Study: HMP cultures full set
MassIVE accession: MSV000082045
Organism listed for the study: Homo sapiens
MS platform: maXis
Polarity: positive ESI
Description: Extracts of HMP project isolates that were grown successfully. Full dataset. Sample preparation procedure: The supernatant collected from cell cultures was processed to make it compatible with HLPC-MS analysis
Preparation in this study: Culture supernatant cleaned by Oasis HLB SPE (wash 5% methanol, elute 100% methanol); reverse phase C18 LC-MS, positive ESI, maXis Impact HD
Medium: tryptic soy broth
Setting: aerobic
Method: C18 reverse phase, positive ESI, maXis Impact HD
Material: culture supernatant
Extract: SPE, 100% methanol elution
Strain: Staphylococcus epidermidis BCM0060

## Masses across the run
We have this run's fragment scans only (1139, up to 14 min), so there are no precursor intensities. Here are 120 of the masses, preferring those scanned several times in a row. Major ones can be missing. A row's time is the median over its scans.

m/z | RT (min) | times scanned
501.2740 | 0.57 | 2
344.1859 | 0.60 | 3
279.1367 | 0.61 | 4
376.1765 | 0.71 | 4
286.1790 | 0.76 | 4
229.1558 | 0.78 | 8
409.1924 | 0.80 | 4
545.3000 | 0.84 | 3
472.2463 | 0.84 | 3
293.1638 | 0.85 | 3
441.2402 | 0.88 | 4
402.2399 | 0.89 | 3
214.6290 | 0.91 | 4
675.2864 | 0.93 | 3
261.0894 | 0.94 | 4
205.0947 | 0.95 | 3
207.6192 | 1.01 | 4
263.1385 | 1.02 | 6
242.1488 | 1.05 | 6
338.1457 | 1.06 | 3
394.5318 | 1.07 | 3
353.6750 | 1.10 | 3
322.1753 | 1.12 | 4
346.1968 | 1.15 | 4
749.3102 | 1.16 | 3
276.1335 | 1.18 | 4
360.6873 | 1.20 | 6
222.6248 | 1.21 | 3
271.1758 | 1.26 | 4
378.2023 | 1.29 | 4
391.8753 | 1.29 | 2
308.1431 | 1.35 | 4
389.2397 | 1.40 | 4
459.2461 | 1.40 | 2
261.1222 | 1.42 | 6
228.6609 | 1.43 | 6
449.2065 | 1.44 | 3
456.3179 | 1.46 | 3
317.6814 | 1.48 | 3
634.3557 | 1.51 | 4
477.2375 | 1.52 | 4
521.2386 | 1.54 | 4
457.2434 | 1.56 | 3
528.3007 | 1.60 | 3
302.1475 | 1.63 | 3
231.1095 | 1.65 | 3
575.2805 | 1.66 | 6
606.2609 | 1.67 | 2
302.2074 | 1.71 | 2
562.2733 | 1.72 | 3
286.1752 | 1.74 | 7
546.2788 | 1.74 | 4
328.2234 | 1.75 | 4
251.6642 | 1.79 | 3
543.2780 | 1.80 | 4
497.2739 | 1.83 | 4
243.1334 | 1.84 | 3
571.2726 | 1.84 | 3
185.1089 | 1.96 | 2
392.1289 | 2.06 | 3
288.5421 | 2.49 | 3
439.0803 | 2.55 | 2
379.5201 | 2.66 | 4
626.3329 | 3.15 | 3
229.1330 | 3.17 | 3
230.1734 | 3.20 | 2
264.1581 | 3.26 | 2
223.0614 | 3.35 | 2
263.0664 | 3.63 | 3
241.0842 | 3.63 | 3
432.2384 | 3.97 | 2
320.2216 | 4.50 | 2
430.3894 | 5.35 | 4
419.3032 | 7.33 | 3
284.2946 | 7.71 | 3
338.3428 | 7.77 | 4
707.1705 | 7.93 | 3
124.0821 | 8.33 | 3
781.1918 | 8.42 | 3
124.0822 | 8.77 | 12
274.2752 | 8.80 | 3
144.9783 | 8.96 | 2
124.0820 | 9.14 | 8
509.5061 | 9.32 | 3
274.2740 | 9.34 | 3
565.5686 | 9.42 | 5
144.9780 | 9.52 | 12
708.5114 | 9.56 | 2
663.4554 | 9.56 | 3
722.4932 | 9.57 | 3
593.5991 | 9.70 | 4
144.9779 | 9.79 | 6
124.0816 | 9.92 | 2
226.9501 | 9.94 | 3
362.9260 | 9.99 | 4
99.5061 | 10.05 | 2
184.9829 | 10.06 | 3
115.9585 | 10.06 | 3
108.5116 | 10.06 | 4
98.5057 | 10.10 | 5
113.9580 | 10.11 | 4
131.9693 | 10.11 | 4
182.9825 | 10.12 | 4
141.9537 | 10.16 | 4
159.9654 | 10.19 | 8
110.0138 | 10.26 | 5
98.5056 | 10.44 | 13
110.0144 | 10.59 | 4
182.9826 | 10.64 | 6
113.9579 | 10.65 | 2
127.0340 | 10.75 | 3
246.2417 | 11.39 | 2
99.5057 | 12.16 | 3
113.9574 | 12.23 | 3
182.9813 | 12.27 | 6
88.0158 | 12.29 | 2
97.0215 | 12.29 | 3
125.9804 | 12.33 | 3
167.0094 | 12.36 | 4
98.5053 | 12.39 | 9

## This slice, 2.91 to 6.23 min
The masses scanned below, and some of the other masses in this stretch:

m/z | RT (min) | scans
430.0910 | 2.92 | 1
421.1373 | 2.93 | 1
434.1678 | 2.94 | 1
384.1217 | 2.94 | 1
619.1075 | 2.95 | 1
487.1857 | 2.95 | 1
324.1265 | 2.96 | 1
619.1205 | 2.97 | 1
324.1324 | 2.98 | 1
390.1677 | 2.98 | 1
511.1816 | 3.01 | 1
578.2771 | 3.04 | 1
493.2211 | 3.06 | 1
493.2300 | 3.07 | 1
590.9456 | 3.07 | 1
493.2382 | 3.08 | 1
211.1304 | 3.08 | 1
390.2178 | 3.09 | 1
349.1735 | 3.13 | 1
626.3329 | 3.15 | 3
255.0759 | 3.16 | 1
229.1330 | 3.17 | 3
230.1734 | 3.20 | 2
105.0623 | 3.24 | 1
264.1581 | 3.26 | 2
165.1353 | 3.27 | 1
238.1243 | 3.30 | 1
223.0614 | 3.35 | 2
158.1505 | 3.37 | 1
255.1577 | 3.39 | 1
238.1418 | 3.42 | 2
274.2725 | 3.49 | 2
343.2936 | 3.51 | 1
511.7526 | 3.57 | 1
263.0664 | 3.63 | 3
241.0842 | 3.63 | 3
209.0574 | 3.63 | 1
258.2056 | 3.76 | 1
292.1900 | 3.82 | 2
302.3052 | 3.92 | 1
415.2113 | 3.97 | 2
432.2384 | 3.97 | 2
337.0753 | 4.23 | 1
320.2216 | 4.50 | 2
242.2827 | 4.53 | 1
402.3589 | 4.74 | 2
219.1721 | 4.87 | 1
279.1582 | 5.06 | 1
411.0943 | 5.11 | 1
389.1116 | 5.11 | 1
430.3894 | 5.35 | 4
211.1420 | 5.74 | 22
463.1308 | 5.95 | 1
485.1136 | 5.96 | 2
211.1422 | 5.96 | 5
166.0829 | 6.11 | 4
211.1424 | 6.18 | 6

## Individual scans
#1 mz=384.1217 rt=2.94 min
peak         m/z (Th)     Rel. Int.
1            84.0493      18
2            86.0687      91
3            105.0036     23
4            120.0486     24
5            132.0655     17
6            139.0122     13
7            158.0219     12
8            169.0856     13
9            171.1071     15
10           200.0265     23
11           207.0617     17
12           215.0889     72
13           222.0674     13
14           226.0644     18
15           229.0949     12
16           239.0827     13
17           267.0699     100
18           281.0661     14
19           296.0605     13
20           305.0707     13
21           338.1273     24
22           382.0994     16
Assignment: Mass differences fit C6H10O5 to 222.0674. Low-mass fragments fit 139.0122 C5H3N2O3+, 132.0655 C5H10NO3+.

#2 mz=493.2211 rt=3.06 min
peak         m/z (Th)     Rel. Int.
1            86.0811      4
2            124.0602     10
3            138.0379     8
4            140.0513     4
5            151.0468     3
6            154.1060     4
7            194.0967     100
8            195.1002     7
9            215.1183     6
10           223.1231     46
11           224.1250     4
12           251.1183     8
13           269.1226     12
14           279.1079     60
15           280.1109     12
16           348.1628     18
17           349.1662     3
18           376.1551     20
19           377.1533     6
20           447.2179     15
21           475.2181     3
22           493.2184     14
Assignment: Tentative formulas, best first: C21H37N2O9S+ 0.26.

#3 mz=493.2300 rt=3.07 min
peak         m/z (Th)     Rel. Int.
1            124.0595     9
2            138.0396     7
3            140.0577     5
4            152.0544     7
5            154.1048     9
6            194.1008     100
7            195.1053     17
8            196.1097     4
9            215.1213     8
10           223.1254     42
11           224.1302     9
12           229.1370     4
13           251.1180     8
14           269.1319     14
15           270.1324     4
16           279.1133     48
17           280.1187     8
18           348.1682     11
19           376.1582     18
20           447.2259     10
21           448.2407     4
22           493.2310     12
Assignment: Unassigned.

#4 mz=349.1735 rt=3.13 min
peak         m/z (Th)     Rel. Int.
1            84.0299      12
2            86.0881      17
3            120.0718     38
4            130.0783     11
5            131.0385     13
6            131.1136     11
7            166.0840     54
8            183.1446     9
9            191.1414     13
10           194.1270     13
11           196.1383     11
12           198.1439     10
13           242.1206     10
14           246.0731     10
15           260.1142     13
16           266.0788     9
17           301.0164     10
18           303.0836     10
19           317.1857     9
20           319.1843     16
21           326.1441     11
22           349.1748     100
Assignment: Tentative composition C18H25N2O5+. A better scan would help confirm this.

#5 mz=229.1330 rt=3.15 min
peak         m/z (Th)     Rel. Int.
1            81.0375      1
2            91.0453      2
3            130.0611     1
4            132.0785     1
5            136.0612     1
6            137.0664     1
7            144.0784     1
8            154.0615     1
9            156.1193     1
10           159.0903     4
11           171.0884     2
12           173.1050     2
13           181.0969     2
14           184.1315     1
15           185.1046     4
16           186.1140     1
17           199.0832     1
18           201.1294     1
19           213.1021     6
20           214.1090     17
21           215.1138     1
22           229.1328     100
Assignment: Tentative composition C14H17N2O+. A better scan would help confirm this.
Assigned peaks: 159.0903 = C10H11N2+ loss of C4H6O | 213.1021 = C13H13N2O+ loss of CH4 | 214.1090 = C13H14N2O+• | 229.1328 = C14H17N2O+ (precursor)
Ranked candidates for C14H16N2O [M+H]+: 7-methoxy-1,2,3,4-tetrahydroacridin-9-amine, COc1ccc2nc3c(c(N)c2c1)CCCC3 0.27 | not listed 0.73

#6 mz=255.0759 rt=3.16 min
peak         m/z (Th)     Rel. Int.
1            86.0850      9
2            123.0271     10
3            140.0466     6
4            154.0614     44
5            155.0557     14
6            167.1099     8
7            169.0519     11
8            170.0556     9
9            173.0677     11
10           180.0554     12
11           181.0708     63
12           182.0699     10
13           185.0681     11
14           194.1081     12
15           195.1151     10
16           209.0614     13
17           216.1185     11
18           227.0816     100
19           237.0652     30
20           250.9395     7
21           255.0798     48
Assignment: Likely formula C14H10N2O3 ([M+H]+, ion C14H11N2O3+).

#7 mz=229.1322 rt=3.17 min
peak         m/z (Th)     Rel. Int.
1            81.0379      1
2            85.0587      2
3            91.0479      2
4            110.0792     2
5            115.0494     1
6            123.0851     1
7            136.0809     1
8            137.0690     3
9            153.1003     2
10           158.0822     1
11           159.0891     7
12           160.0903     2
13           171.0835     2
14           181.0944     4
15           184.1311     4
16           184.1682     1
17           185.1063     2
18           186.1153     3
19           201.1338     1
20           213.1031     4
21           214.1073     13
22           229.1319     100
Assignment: The ion is C14H17N2O+. A better scan would help confirm this.

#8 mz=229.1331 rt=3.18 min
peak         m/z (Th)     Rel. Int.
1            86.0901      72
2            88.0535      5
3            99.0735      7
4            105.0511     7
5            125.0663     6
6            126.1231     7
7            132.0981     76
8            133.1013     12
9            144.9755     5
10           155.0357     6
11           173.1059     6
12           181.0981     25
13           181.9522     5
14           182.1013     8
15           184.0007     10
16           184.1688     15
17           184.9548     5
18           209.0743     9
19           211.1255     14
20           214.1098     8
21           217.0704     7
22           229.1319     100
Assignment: Tentative composition C14H17N2O+. A better scan would help confirm this. Much of the strong signal is not assigned to this ion.

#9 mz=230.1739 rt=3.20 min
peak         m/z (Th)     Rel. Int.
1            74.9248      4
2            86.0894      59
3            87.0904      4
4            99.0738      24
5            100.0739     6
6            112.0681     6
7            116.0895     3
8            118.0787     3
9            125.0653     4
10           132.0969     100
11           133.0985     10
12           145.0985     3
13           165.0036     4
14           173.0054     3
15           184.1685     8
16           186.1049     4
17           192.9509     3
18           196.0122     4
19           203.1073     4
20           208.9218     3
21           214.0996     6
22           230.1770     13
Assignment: The ion is C12H24NO3+. A better scan would help confirm this. Much of the strong signal is not assigned to this ion.

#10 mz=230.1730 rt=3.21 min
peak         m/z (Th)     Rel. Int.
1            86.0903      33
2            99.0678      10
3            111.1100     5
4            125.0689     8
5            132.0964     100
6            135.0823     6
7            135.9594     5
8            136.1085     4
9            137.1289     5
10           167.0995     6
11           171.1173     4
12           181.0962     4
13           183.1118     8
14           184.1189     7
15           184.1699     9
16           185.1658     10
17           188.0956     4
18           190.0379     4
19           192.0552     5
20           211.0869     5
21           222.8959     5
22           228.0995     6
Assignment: The ion is C12H24NO3+. A better scan would help confirm this. Much of the strong signal is not assigned to this ion.

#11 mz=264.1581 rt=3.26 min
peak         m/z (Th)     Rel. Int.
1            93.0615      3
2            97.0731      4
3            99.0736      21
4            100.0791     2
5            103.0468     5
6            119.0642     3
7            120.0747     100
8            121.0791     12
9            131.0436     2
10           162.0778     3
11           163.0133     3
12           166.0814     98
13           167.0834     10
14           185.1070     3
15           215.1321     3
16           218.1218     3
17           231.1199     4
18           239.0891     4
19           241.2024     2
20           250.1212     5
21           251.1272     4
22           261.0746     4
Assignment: Tentative composition C15H22NO3+. A better scan would help confirm this. Much of the strong signal is not assigned to this ion.

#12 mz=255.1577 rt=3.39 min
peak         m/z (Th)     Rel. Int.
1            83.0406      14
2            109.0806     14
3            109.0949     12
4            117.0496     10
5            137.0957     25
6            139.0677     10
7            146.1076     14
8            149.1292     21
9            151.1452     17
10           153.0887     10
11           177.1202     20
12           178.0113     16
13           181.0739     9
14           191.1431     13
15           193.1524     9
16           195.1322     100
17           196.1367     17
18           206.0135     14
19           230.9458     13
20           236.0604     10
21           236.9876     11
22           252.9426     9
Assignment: Tentative composition C14H23O4+. A better scan would help confirm this. Much of the strong signal is not assigned to this ion.

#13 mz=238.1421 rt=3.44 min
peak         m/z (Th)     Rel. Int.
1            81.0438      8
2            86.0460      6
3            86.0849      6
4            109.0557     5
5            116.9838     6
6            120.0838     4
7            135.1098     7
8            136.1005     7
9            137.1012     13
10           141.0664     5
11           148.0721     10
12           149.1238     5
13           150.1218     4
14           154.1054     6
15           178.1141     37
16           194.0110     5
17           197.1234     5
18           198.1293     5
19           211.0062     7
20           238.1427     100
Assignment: Tentative composition C11H21NNaO3+. A better scan would help confirm this.

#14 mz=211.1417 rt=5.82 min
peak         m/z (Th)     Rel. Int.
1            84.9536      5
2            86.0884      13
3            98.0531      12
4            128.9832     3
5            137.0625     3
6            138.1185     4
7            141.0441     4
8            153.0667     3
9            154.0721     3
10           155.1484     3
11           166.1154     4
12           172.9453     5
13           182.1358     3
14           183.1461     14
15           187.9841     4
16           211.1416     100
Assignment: Mass differences fit CO to 183.1461.

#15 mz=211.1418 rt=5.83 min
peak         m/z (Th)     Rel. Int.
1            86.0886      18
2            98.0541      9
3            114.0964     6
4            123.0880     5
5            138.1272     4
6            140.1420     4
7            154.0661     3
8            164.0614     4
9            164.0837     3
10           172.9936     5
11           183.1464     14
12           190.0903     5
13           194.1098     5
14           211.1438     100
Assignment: Mass differences fit CO to 183.1464. Low-mass fragments fit 140.1420 C9H18N+, 138.1272 C9H16N+.

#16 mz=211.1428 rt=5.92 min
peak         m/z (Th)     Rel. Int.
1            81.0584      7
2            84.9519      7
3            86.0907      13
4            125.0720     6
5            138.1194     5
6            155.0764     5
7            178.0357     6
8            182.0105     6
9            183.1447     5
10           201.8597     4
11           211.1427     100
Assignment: Tentative composition C11H19N2O2+. A better scan would help confirm this.

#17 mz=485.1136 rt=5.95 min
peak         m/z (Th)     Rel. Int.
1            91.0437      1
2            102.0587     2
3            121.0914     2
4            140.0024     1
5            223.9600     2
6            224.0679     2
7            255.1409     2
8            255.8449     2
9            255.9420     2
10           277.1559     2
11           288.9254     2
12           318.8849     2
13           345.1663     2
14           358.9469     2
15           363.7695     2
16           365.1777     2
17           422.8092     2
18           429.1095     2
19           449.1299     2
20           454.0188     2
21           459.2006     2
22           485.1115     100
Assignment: Tentative composition C23H21F3N2NaO3S+. Another ion of the same compound would help confirm this.

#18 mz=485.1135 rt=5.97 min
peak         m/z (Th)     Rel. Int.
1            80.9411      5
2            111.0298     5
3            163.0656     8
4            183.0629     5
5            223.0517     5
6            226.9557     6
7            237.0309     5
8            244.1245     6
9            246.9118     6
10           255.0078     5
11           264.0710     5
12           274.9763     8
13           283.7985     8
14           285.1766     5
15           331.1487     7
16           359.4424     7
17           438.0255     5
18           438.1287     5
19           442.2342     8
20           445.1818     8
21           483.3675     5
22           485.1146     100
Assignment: Tentative composition C23H21F3N2NaO3S+. Another ion of the same compound would help confirm this.

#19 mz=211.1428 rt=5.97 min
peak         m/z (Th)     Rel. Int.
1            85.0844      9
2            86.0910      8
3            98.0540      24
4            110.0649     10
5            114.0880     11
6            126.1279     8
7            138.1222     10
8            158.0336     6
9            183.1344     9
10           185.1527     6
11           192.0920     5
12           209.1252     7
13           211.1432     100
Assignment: The ion is C11H19N2O2+. A better scan would help confirm this.

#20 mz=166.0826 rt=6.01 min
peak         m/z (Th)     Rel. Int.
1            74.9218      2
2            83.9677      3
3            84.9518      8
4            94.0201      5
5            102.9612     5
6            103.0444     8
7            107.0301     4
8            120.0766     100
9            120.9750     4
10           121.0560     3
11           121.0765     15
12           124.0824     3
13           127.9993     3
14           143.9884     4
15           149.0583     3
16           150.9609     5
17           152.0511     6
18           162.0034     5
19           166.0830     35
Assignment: Mass differences fit CH2O2 to 120.0766. Tentative formulas, best first: C4H12N3O4+ 0.10.

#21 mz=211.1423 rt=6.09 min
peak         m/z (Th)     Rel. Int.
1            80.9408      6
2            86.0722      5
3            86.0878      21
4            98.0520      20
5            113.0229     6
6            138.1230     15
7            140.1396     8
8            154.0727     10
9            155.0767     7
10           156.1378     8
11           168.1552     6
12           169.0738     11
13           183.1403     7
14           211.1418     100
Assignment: The ion is C11H19N2O2+. A better scan would help confirm this.

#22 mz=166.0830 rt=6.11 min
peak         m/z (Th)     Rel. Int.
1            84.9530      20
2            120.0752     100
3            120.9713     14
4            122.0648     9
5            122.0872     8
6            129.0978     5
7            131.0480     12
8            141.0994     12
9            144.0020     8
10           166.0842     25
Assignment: Tentative formulas, best first: C4H12N3O4+ 0.13.

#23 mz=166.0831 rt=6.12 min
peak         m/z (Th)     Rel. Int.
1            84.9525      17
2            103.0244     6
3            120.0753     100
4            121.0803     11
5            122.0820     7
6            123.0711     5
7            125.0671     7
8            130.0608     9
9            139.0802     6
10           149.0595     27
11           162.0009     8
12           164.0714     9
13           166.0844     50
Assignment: Tentative formulas, best first: C4H12N3O4+ 0.56. The first would be C4H11N3O4 as [M+H]+. Assuming C4H12N3O4+: assigned ions: 130.0608 C4H8N3O2+, 120.0753 C3H10N3O2+.

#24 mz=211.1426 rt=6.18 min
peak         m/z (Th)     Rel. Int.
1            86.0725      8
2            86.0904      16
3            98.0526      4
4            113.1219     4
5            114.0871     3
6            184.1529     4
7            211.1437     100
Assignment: The ion is C11H19N2O2+. A better scan would help confirm this.

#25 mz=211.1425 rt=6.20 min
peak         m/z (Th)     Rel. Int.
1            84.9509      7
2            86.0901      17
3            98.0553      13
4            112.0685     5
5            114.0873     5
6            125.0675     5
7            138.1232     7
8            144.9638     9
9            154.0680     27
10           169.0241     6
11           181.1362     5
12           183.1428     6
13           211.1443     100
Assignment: The ion is C11H19N2O2+. A better scan would help confirm this.

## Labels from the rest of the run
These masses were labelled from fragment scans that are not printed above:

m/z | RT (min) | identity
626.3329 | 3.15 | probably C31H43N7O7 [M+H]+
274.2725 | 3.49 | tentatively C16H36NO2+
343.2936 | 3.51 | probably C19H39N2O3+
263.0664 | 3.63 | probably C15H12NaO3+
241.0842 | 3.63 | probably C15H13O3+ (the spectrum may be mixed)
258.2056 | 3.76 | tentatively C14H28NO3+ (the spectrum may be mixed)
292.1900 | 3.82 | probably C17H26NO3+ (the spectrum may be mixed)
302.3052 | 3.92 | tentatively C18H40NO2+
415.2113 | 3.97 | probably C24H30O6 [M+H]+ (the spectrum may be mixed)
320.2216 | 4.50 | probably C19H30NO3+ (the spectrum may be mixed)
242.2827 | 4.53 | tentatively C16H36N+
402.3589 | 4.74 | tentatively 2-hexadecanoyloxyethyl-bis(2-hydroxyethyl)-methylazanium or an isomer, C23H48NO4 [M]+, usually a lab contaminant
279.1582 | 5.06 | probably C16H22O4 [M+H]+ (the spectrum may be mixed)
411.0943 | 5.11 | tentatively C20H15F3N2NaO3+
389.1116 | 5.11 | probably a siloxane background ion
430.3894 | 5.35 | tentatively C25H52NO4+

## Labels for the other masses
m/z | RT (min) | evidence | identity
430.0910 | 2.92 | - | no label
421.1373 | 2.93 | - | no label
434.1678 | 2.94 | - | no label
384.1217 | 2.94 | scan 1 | no label
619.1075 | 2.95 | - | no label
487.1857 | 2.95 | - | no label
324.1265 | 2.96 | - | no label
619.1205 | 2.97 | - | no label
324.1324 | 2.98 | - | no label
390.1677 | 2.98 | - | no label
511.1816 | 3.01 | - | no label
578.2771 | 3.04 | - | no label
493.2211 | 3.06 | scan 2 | no label
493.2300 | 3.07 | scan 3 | no label
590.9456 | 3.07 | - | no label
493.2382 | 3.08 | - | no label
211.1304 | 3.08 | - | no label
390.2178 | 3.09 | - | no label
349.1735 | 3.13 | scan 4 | tentatively C18H25N2O5+
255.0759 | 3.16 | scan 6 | probably C14H10N2O3 [M+H]+
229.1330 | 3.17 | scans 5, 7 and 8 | tentatively C14H17N2O+
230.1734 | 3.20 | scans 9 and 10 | probably C12H24NO3+ (the spectrum may be mixed)
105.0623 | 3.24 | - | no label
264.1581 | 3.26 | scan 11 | tentatively C15H22NO3+ (the spectrum may be mixed)
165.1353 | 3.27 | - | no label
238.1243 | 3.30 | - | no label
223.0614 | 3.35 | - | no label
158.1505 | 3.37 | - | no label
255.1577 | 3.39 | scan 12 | tentatively C14H23O4+ (the spectrum may be mixed)
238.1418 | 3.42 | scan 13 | tentatively C11H21NNaO3+
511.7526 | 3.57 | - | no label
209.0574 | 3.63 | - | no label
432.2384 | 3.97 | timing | probably [M+NH4]+ of the molecule that gives 415.2113 (C24H30O6)
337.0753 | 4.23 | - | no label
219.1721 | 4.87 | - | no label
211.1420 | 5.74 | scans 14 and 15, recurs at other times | no label (perhaps background, or a peak's tail)
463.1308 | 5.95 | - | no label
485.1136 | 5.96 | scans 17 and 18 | tentatively C23H21F3N2NaO3S+
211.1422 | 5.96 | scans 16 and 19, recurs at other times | tentatively C11H19N2O2+ (perhaps background, or a peak's tail)
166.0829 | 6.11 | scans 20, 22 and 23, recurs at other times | no label (perhaps background, or a peak's tail)
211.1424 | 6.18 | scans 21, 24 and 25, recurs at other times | probably C11H19N2O2+ (perhaps background, or a peak's tail)

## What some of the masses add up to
- At 3.97 min, 2 masses probably come from one molecule, C24H30O6: 415.2113 [M+H]+ and 432.2384 [M+NH4]+.